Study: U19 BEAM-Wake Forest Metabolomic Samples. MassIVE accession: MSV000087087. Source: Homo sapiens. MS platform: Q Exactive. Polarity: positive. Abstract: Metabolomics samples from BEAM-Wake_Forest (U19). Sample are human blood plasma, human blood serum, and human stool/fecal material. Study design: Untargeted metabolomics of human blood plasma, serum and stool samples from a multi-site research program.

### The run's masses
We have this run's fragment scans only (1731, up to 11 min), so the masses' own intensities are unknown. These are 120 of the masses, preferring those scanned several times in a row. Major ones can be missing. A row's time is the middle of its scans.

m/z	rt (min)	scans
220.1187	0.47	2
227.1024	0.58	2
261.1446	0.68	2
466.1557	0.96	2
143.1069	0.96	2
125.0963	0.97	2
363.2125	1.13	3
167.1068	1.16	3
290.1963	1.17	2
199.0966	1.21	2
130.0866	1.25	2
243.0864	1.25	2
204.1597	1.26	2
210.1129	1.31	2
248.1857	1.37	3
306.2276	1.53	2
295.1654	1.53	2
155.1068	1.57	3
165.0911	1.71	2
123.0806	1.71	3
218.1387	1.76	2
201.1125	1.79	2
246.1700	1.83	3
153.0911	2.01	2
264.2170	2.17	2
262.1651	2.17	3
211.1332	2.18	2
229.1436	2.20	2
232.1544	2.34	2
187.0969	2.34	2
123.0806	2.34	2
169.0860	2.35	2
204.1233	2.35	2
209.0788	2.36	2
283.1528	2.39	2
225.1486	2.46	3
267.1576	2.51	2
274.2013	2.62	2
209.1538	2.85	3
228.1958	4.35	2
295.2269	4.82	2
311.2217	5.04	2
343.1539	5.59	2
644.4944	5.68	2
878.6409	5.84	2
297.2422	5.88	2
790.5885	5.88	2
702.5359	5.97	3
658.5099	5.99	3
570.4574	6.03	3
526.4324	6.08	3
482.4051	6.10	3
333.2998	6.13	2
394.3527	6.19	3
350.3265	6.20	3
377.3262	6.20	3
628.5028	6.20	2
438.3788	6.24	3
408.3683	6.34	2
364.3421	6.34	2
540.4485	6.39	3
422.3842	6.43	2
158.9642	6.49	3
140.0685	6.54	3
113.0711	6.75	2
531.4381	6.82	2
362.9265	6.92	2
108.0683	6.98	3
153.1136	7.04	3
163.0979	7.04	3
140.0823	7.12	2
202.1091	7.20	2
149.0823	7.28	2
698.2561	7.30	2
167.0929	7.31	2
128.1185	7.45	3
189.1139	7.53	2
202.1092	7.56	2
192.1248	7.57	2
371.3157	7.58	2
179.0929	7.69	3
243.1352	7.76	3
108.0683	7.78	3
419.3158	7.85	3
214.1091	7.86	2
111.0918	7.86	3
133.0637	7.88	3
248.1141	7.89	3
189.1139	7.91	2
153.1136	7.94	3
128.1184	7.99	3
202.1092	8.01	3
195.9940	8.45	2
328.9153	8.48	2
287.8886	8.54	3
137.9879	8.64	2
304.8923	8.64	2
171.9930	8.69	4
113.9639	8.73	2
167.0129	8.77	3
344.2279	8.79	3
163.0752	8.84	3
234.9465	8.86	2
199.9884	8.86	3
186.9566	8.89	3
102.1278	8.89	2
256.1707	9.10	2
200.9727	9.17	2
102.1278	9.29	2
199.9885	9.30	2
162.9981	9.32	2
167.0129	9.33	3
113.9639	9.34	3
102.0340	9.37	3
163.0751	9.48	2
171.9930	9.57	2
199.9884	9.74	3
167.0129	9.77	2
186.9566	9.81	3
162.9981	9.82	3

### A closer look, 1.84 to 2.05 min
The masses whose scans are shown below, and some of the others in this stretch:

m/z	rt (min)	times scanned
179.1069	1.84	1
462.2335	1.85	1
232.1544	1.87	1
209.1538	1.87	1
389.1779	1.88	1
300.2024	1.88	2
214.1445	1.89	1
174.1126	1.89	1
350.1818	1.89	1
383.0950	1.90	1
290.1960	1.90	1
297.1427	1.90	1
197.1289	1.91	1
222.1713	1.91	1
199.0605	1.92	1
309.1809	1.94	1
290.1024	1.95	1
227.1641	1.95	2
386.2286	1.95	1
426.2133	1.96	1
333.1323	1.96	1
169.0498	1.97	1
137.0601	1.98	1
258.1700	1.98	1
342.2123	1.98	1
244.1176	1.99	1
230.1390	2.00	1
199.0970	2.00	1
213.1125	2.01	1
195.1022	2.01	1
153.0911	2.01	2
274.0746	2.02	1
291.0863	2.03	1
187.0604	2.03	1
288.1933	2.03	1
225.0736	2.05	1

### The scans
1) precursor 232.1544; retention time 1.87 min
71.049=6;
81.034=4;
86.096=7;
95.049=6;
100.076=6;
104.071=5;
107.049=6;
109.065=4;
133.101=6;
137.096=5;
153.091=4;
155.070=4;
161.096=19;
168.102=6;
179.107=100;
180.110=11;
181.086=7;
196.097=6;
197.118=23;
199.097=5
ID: C11H22NO4+; most likely C11H18O4 as [M+NH4]+. No structure assigned. Confidence 0.97.
Peaks: m/z 197.118 C11H17O3+ (loss of H2O + NH3); m/z 179.107 C11H15O2+ (loss of 2 H2O + NH3); m/z 168.102 C9H14NO2+; m/z 161.096 C11H13O+; m/z 155.070 C8H11O3+; m/z 153.091 C9H13O2+; m/z 137.096 C9H13O+; m/z 133.101 C10H13+; m/z 109.065 C7H9O+; m/z 107.049 C7H7O+; m/z 95.049 C6H7O+; m/z 81.034 C5H5O+; m/z 71.049 C4H7O+

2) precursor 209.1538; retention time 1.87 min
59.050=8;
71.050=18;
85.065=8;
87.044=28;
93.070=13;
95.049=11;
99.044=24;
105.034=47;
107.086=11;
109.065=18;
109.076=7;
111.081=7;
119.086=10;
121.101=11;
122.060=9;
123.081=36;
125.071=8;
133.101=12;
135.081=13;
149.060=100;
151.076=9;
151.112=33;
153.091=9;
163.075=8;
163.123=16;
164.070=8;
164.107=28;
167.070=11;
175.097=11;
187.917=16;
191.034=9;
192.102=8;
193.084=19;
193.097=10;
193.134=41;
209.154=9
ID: Tentative composition C13H21O2+. Confidence 0.86.
Peaks: m/z 209.154 C13H21O2+ precursor; m/z 153.091 C9H13O2+ (loss of C4H8); m/z 151.112 C10H15O+ (loss of C3H6O); m/z 151.076 C9H11O2+ (loss of C4H10); m/z 135.081 C9H11O+ (loss of C4H10O); m/z 133.101 C10H13+ (loss of C3H8O2); m/z 123.081 C8H11O+ (loss of C5H10O); m/z 121.101 C9H13+ (loss of C4H8O2); m/z 119.086 C9H11+ (loss of C4H10O2); m/z 111.081 C7H11O+ (loss of C6H10O); m/z 109.065 C7H9O+; m/z 107.086 C8H11+; m/z 105.034 C7H5O+; m/z 99.044 C5H7O2+; m/z 95.049 C6H7O+; m/z 93.070 C7H9+; m/z 87.044 C4H7O2+; m/z 85.065 C5H9O+; m/z 71.050 C4H7O+; m/z 59.050 C3H7O+
Possible structures for C13H20O2 [M+H]+ (probability): CC(=O)C=CC12OC1(C)CCCC2(C)C: 0.47; hydroxy-beta-ionone, CC(=O)C=CC1=C(C)CC(O)CC1(C)C: 0.03; CC1=CC(=O)CC(C)(C)C1C=CC(C)O: 0.03; something else: 0.47

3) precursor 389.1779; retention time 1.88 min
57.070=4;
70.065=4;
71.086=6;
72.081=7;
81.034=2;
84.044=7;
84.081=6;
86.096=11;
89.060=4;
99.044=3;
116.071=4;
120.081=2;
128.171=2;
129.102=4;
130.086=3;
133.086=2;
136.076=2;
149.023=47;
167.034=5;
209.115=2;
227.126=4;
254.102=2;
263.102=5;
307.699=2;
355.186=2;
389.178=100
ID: Fragments with one fitting formula: 130.086 C6H12NO2+, 129.102 C6H13N2O+, 116.071 C5H10NO2+, 99.044 C5H7O2+, 89.060 C4H9O2+, 86.096 C5H12N+, 84.081 C5H10N+, 84.044 C4H6NO+, 72.081 C4H10N+, 71.086 C5H11+, 70.065 C4H8N+, 57.070 C4H9+. No confident formula. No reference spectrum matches.

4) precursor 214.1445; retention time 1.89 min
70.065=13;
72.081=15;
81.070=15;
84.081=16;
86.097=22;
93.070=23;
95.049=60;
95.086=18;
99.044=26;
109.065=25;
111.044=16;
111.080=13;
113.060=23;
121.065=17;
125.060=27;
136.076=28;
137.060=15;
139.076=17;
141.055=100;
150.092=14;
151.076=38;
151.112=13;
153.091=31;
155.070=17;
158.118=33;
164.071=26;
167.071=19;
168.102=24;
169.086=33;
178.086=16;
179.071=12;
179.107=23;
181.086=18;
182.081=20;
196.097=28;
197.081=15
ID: Tentative composition C11H20NO3+. Confidence 0.88.
Peaks: m/z 179.107 C11H15O2+ (loss of H2O + NH3); m/z 169.086 C9H13O3+ (loss of C2H7N); m/z 168.102 C9H14NO2+ (loss of C2H6O); m/z 158.118 C8H16NO2+ (loss of C3H4O); m/z 155.070 C8H11O3+ (loss of C3H9N); m/z 153.091 C9H13O2+ (loss of C2H7NO); m/z 151.112 C10H15O+ (loss of CH5NO2); m/z 151.076 C9H11O2+; m/z 150.092 C9H12NO+; m/z 141.055 C7H9O3+ (loss of C4H11N); m/z 139.076 C8H11O2+ (loss of C3H9NO); m/z 137.060 C8H9O2+; m/z 125.060 C7H9O2+ (loss of C4H11NO); m/z 121.065 C8H9O+; m/z 113.060 C6H9O2+; m/z 111.080 C7H11O+; m/z 111.044 C6H7O2+; m/z 109.065 C7H9O+; m/z 99.044 C5H7O2+; m/z 95.086 C7H11+; m/z 95.049 C6H7O+; m/z 93.070 C7H9+; m/z 81.070 C6H9+

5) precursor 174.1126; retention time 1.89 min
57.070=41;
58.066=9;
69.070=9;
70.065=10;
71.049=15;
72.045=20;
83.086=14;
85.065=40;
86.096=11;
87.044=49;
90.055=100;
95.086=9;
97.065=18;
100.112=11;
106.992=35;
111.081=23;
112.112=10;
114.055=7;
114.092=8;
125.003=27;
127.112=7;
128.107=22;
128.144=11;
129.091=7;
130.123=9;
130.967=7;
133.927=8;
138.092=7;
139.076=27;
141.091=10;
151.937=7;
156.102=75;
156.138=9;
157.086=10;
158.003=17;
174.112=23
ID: Composition C8H16NO3+; not identified further. Confidence 1.00.
Peaks: m/z 174.112 C8H16NO3+ precursor; m/z 157.086 C8H13O3+ (loss of NH3); m/z 156.102 C8H14NO2+ (loss of H2O); m/z 139.076 C8H11O2+ (loss of H2O + NH3); m/z 138.092 C8H12NO+ (loss of 2 H2O); m/z 130.123 C7H16NO+ (loss of CO2); m/z 129.091 C7H13O2+ (loss of CH3NO); m/z 128.107 C7H14NO+ (loss of CH2O2); m/z 114.092 C6H12NO+ (loss of C2H4O2); m/z 114.055 C5H8NO2+ (loss of C3H8O); m/z 112.112 C7H14N+ (loss of CH2O3); m/z 111.081 C7H11O+ (loss of CH5NO2); m/z 100.112 C6H14N+ (loss of C2H2O3); m/z 97.065 C6H9O+ (loss of C2H7NO2); m/z 95.086 C7H11+ (loss of CH5NO3); m/z 90.055 C3H8NO2+ (loss of C5H8O); m/z 87.044 C4H7O2+ (loss of C4H9NO); m/z 86.096 C5H12N+ (loss of C3H4O3); m/z 85.065 C5H9O+ (loss of C3H7NO2); m/z 83.086 C6H11+ (loss of C2H5NO3); m/z 72.045 C3H6NO+; m/z 71.049 C4H7O+; m/z 70.065 C4H8N+; m/z 69.070 C5H9+; m/z 58.066 C3H8N+; m/z 57.070 C4H9+

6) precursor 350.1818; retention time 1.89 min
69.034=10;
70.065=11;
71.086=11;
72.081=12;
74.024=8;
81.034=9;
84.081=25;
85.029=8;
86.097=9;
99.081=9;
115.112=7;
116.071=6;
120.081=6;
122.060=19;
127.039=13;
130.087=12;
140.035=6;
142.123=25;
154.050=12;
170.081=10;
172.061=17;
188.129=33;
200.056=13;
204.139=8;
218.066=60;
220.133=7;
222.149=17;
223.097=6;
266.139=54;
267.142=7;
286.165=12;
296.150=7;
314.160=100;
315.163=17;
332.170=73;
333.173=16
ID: C15H28NO8+; most likely C15H27NO8 as [M+H]+. No structure assigned. Confidence 0.99.
Peaks: m/z 332.170 C15H26NO7+ (loss of H2O); m/z 314.160 C15H24NO6+ (loss of 2 H2O); m/z 296.150 C15H22NO5+ (loss of 3 H2O); m/z 286.165 C14H24NO5+ (loss of CH2O2 + H2O); m/z 266.139 C14H20NO4+; m/z 223.097 C12H15O4+; m/z 222.149 C13H20NO2+; m/z 220.133 C13H18NO2+; m/z 218.066 C8H12NO6+; m/z 204.139 C13H18NO+; m/z 188.129 C9H18NO3+; m/z 172.061 C7H10NO4+; m/z 170.081 C8H12NO3+; m/z 154.050 C7H8NO3+; m/z 142.123 C8H16NO+; m/z 140.035 C6H6NO3+; m/z 130.087 C6H12NO2+; m/z 127.039 C6H7O3+; m/z 122.060 C7H8NO+; m/z 120.081 C8H10N+; m/z 116.071 C5H10NO2+; m/z 115.112 C7H15O+; m/z 99.081 C6H11O+; m/z 86.097 C5H12N+; m/z 85.029 C4H5O2+; m/z 84.081 C5H10N+; m/z 81.034 C5H5O+; m/z 74.024 C2H4NO2+; m/z 72.081 C4H10N+; m/z 71.086 C5H11+; m/z 70.065 C4H8N+; m/z 69.034 C4H5O+

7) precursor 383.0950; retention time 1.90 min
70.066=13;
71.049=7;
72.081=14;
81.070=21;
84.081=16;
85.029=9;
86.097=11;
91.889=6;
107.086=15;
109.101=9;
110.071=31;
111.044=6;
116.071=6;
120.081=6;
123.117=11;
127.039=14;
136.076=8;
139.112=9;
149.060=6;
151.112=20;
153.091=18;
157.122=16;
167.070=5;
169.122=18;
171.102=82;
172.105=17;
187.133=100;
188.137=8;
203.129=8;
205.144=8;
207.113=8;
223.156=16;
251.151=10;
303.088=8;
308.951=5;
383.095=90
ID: Fragments with one fitting formula: 171.102 C9H15O3+, 169.122 C10H17O2+, 167.070 C9H11O3+, 157.122 C9H17O2+, 151.112 C10H15O+, 139.112 C9H15O+, 136.076 C8H10NO+, 127.039 C6H7O3+, 123.117 C9H15+, 120.081 C8H10N+, 116.071 C5H10NO2+, 111.044 C6H7O2+, 110.071 C5H8N3+, 109.101 C8H13+, 107.086 C8H11+, 86.097 C5H12N+, 85.029 C4H5O2+, 84.081 C5H10N+, 81.070 C6H9+, 72.081 C4H10N+, 71.049 C4H7O+, 70.066 C4H8N+. No confident formula. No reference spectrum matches.

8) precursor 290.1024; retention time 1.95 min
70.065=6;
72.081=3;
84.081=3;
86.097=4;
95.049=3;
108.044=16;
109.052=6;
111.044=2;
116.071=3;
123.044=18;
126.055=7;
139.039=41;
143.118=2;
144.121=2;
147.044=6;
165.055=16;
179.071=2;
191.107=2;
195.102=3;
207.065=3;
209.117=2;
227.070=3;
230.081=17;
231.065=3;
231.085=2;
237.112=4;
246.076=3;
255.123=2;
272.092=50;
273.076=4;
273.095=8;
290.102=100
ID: Composition C15H16NO5+; not identified further. Confidence 0.99.
Peaks: m/z 290.102 C15H16NO5+ precursor; m/z 273.076 C15H13O5+ (loss of NH3); m/z 272.092 C15H14NO4+ (loss of H2O); m/z 246.076 C13H12NO4+ (loss of C2H4O); m/z 231.065 C13H11O4+ (loss of C2H5NO); m/z 230.081 C13H12NO3+ (loss of C2H4O2); m/z 227.070 C14H11O3+ (loss of CH5NO2); m/z 207.065 C11H11O4+ (loss of C4H5NO); m/z 191.107 C12H15O2+ (loss of C3HNO3); m/z 179.071 C10H11O3+; m/z 165.055 C9H9O3+; m/z 147.044 C9H7O2+; m/z 139.039 C7H7O3+; m/z 126.055 C6H8NO2+; m/z 123.044 C7H7O2+; m/z 116.071 C5H10NO2+; m/z 111.044 C6H7O2+; m/z 109.052 C6H7NO+•; m/z 108.044 C6H6NO+; m/z 95.049 C6H7O+; m/z 84.081 C5H10N+; m/z 72.081 C4H10N+; m/z 70.065 C4H8N+

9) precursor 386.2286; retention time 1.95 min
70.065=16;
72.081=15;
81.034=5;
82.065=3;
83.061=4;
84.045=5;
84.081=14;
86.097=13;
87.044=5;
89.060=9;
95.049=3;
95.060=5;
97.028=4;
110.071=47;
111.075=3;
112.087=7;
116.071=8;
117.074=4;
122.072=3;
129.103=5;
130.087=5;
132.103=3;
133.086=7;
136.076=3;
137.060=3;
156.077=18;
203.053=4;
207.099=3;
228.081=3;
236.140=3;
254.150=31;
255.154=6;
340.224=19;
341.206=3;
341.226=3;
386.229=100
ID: Tentative composition C18H32N3O6+. Confidence 0.87.
Peaks: m/z 386.229 C18H32N3O6+ precursor; m/z 340.224 C17H30N3O4+ (loss of CH2O2); m/z 254.150 C12H20N3O3+; m/z 236.140 C12H18N3O2+; m/z 156.077 C6H10N3O2+; m/z 137.060 C8H9O2+; m/z 136.076 C8H10NO+; m/z 133.086 C6H13O3+; m/z 132.103 C6H14NO2+; m/z 130.087 C6H12NO2+; m/z 129.103 C6H13N2O+; m/z 122.072 C6H8N3+; m/z 116.071 C5H10NO2+; m/z 112.087 C5H10N3+; m/z 110.071 C5H8N3+; m/z 97.028 C5H5O2+; m/z 95.060 C5H7N2+; m/z 95.049 C6H7O+; m/z 89.060 C4H9O2+; m/z 87.044 C4H7O2+; m/z 86.097 C5H12N+; m/z 84.081 C5H10N+; m/z 84.045 C4H6NO+; m/z 83.061 C4H7N2+; m/z 82.065 C5H8N+; m/z 81.034 C5H5O+; m/z 72.081 C4H10N+; m/z 70.065 C4H8N+

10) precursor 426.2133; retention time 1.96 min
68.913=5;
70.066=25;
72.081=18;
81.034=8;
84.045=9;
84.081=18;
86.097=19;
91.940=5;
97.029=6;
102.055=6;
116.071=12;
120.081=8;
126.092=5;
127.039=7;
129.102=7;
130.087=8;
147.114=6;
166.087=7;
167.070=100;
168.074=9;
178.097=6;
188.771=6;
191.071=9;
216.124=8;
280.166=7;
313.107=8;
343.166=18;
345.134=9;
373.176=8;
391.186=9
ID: Composition C21H32NO8+; not identified further. Confidence 0.99.
Peaks: m/z 345.134 C19H21O6+; m/z 313.107 C18H17O5+; m/z 216.124 C10H18NO4+; m/z 191.071 C11H11O3+; m/z 167.070 C9H11O3+; m/z 166.087 C9H12NO2+; m/z 127.039 C6H7O3+; m/z 97.029 C5H5O2+; m/z 81.034 C5H5O+

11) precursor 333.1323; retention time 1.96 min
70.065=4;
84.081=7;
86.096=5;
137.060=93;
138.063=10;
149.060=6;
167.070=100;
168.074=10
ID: Composition C18H21O6+; not identified further. Confidence 1.00.
Peaks: m/z 167.070 C9H11O3+; m/z 149.060 C9H9O2+; m/z 137.060 C8H9O2+

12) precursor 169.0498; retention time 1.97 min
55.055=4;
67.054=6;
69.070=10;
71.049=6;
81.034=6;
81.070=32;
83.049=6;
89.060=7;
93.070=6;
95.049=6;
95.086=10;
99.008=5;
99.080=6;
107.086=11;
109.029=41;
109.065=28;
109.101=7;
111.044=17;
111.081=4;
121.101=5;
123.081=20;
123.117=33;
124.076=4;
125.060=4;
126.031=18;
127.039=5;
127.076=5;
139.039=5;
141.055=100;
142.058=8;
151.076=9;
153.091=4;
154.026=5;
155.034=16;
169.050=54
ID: C8H9O4+; most likely C8H8O4 as [M+H]+. No structure assigned. Confidence 0.92.
Peaks: m/z 169.050 C8H9O4+ precursor; m/z 155.034 C7H7O4+ (loss of CH2); m/z 141.055 C7H9O3+ (loss of CO); m/z 139.039 C7H7O3+ (loss of CH2O); m/z 127.039 C6H7O3+ (loss of C2H2O); m/z 126.031 C6H6O3+•; m/z 125.060 C7H9O2+ (loss of CO2); m/z 111.044 C6H7O2+ (loss of C2H2O2); m/z 109.029 C6H5O2+ (loss of C2H4O2); m/z 99.008 C4H3O3+ (loss of C4H6O); m/z 95.049 C6H7O+ (loss of C2H2O3); m/z 83.049 C5H7O+ (loss of C3H2O3); m/z 81.070 C6H9+ (loss of C2O4); m/z 81.034 C5H5O+ (loss of C3H4O3); m/z 71.049 C4H7O+ (loss of C4H2O3); m/z 69.070 C5H9+ (loss of C3O4); m/z 67.054 C5H7+; m/z 55.055 C4H7+
Possible structures for C8H8O4 [M+H]+ (probability): 2,6-Dimethoxyquinone, COC1=CC(=O)C=C(OC)C1=O: 0.25; 2,5-Dimethoxy-1,4-benzoquinone, COC1=CC(=O)C(OC)=CC1=O: 0.19; 2,3-Dimethoxy-1,4-benzoquinone, COC1=C(OC)C(=O)C=CC1=O: 0.07; 4,5-dimethoxycyclohexa-3,5-diene-1,2-dione, COC1=CC(=O)C(=O)C=C1OC: 0.04; 3,5-dimethoxycyclohexa-3,5-diene-1,2-dione, COC1=CC(=O)C(=O)C(OC)=C1: 0.03; something else: 0.42

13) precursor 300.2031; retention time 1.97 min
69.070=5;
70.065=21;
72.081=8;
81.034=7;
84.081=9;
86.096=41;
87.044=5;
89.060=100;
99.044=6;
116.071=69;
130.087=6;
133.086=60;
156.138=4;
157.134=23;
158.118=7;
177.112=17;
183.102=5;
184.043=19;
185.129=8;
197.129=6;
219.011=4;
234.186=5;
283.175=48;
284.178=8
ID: Composition C12H30NO7+; not identified further. Confidence 1.00. Likely class: Organooxygen compounds.
Peaks: m/z 283.175 C12H27O7+ (loss of NH3); m/z 183.102 C10H15O3+; m/z 158.118 C8H16NO2+; m/z 156.138 C9H18NO+; m/z 133.086 C6H13O3+; m/z 99.044 C5H7O2+; m/z 89.060 C4H9O2+; m/z 87.044 C4H7O2+; m/z 81.034 C5H5O+; m/z 69.070 C5H9+

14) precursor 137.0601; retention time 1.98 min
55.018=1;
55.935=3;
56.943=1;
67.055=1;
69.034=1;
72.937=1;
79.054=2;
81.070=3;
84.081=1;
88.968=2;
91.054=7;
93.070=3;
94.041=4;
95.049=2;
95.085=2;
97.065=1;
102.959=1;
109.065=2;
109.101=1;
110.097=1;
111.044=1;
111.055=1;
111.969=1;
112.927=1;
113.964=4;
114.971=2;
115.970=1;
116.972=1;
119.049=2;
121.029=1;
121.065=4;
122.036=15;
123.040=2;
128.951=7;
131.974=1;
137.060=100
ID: Composition C8H9O2+; not identified further. Confidence 0.99.
Peaks: m/z 137.060 C8H9O2+ precursor; m/z 122.036 C7H6O2+•; m/z 121.029 C7H5O2+ (loss of CH4); m/z 119.049 C8H7O+ (loss of H2O); m/z 111.044 C6H7O2+ (loss of C2H2); m/z 109.065 C7H9O+ (loss of CO); m/z 95.049 C6H7O+ (loss of C2H2O); m/z 94.041 C6H6O+•; m/z 93.070 C7H9+ (loss of CO2); m/z 91.054 C7H7+ (loss of CH2O2); m/z 81.070 C6H9+ (loss of C2O2); m/z 79.054 C6H7+ (loss of C2H2O2); m/z 69.034 C4H5O+ (loss of C4H4O); m/z 67.055 C5H7+ (loss of C3H2O2); m/z 55.018 C3H3O+ (loss of C5H6O)

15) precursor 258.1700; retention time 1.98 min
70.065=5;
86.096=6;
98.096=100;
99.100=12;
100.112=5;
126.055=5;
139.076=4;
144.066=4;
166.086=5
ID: Tentative composition C13H24NO4+. Confidence 0.81.
Peaks: m/z 144.066 C6H10NO3+; m/z 139.076 C8H11O2+; m/z 126.055 C6H8NO2+; m/z 100.112 C6H14N+; m/z 98.096 C6H12N+; m/z 86.096 C5H12N+; m/z 70.065 C4H8N+

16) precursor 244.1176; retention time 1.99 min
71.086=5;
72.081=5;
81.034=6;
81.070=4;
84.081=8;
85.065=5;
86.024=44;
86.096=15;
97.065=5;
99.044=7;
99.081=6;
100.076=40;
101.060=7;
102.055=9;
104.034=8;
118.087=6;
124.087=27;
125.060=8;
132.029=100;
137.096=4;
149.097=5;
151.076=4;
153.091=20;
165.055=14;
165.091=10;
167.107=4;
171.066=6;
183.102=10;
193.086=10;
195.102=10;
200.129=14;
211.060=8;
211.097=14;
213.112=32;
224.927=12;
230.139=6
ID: Tentative composition C11H18NO5+. Confidence 0.78.
Peaks: m/z 200.129 C10H18NO3+ (loss of CO2); m/z 183.102 C10H15O3+ (loss of CH3NO2); m/z 171.066 C8H11O4+ (loss of C3H7NO); m/z 167.107 C10H15O2+ (loss of CH3NO3); m/z 165.091 C10H13O2+ (loss of CH5NO3); m/z 165.055 C9H9O3+; m/z 153.091 C9H13O2+ (loss of C2H5NO3); m/z 151.076 C9H11O2+ (loss of C2H7NO3); m/z 149.097 C10H13O+ (loss of CH5NO4); m/z 137.096 C9H13O+; m/z 132.029 C4H6NO4+; m/z 125.060 C7H9O2+; m/z 118.087 C5H12NO2+; m/z 104.034 C3H6NO3+; m/z 102.055 C4H8NO2+; m/z 101.060 C5H9O2+; m/z 100.076 C5H10NO+; m/z 99.081 C6H11O+; m/z 99.044 C5H7O2+; m/z 97.065 C6H9O+; m/z 86.096 C5H12N+; m/z 86.024 C3H4NO2+; m/z 85.065 C5H9O+; m/z 84.081 C5H10N+; m/z 81.070 C6H9+; m/z 81.034 C5H5O+; m/z 72.081 C4H10N+; m/z 71.086 C5H11+

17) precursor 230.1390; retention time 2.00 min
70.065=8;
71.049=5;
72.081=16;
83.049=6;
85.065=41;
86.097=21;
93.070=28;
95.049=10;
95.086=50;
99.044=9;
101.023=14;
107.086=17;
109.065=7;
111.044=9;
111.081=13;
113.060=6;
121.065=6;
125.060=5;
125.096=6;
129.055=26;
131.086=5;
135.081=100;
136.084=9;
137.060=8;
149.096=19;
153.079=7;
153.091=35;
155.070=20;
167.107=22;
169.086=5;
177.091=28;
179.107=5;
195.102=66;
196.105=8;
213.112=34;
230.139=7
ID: Composition C11H20NO4+; not identified further. Confidence 1.00.
Peaks: m/z 230.139 C11H20NO4+ precursor; m/z 213.112 C11H17O4+ (loss of NH3); m/z 195.102 C11H15O3+ (loss of H2O + NH3); m/z 177.091 C11H13O2+ (loss of 2 H2O + NH3); m/z 169.086 C9H13O3+ (loss of C2H7NO); m/z 167.107 C10H15O2+ (loss of CH5NO2); m/z 155.070 C8H11O3+ (loss of C3H9NO); m/z 153.091 C9H13O2+ (loss of C2H7NO2); m/z 149.096 C10H13O+; m/z 137.060 C8H9O2+; m/z 135.081 C9H11O+; m/z 131.086 C10H11+; m/z 129.055 C6H9O3+; m/z 125.096 C8H13O+; m/z 125.060 C7H9O2+; m/z 121.065 C8H9O+; m/z 113.060 C6H9O2+; m/z 111.081 C7H11O+; m/z 111.044 C6H7O2+; m/z 109.065 C7H9O+; m/z 107.086 C8H11+; m/z 101.023 C4H5O3+; m/z 99.044 C5H7O2+; m/z 95.086 C7H11+; m/z 95.049 C6H7O+; m/z 93.070 C7H9+; m/z 85.065 C5H9O+; m/z 83.049 C5H7O+; m/z 71.049 C4H7O+

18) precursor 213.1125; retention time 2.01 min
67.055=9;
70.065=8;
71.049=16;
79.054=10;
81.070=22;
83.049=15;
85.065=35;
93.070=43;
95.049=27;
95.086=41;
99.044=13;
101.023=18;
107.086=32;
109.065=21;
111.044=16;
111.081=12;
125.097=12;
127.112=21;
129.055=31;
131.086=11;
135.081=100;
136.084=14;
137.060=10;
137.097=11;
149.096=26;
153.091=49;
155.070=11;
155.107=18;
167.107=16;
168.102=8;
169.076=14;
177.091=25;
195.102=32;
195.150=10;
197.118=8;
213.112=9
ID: Composition C11H17O4+; not identified further. Confidence 1.00.
Peaks: m/z 213.112 C11H17O4+ precursor; m/z 195.102 C11H15O3+ (loss of H2O); m/z 177.091 C11H13O2+ (loss of 2 H2O); m/z 167.107 C10H15O2+ (loss of CH2O2); m/z 155.107 C9H15O2+ (loss of C2H2O2); m/z 155.070 C8H11O3+ (loss of C3H6O); m/z 153.091 C9H13O2+ (loss of C2H4O2); m/z 149.096 C10H13O+ (loss of CH2O2 + H2O); m/z 137.097 C9H13O+ (loss of C2H4O3); m/z 137.060 C8H9O2+ (loss of C3H8O2); m/z 135.081 C9H11O+ (loss of C2H6O3); m/z 131.086 C10H11+; m/z 129.055 C6H9O3+ (loss of C5H8O); m/z 127.112 C8H15O+ (loss of C3H2O3); m/z 125.097 C8H13O+ (loss of C3H4O3); m/z 111.081 C7H11O+; m/z 111.044 C6H7O2+; m/z 109.065 C7H9O+; m/z 107.086 C8H11+; m/z 101.023 C4H5O3+; m/z 99.044 C5H7O2+; m/z 95.086 C7H11+; m/z 95.049 C6H7O+; m/z 93.070 C7H9+; m/z 85.065 C5H9O+; m/z 83.049 C5H7O+; m/z 81.070 C6H9+; m/z 79.054 C6H7+; m/z 71.049 C4H7O+; m/z 67.055 C5H7+

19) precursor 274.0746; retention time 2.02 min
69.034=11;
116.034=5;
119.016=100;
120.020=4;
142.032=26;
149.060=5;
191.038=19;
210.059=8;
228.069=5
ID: Tentative composition C11H16NO5S+. Confidence 0.83.
Peaks: m/z 228.069 C10H14NO3S+ (loss of CH2O2); m/z 210.059 C10H12NO2S+ (loss of CH2O2 + H2O); m/z 191.038 C7H11O4S+ (loss of C4H5NO); m/z 149.060 C9H9O2+; m/z 142.032 C6H8NOS+; m/z 119.016 C4H7O2S+; m/z 116.034 C4H6NO3+; m/z 69.034 C4H5O+

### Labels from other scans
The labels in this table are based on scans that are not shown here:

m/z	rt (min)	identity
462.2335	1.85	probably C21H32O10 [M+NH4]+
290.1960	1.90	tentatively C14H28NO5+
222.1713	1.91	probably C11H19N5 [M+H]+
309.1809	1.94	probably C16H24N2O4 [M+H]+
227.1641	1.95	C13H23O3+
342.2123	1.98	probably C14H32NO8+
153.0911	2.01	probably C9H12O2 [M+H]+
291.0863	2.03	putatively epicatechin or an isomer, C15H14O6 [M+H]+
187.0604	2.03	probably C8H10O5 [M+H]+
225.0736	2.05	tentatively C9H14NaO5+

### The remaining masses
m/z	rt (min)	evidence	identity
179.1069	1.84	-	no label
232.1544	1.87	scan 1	probably C11H18O4 [M+NH4]+
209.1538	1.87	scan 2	tentatively C13H21O2+
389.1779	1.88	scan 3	no label
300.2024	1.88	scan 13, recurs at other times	C12H30NO7+ (perhaps background, or a peak's tail)
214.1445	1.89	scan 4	tentatively C11H20NO3+
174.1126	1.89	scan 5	C8H16NO3+
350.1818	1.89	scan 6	probably C15H27NO8 [M+H]+
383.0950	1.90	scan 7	no label
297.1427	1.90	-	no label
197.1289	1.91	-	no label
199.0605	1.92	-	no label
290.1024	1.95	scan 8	C15H16NO5+
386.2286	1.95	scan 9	tentatively C18H32N3O6+
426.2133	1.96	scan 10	C21H32NO8+
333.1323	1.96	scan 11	C18H21O6+
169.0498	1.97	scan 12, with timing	probably [M+H-H2O]+ of the molecule that gives 187.0604 (C8H10O5)
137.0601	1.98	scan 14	C8H9O2+
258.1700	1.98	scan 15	tentatively C13H24NO4+
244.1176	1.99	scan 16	tentatively C11H18NO5+
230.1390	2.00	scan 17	C11H20NO4+
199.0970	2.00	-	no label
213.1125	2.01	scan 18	C11H17O4+
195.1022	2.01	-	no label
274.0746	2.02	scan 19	tentatively C11H16NO5S+
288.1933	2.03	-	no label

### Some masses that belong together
- At 2.03 min, 2 masses probably come from one molecule, C8H10O5: 187.0604 [M+H]+ and 169.0498 [M+H-H2O]+.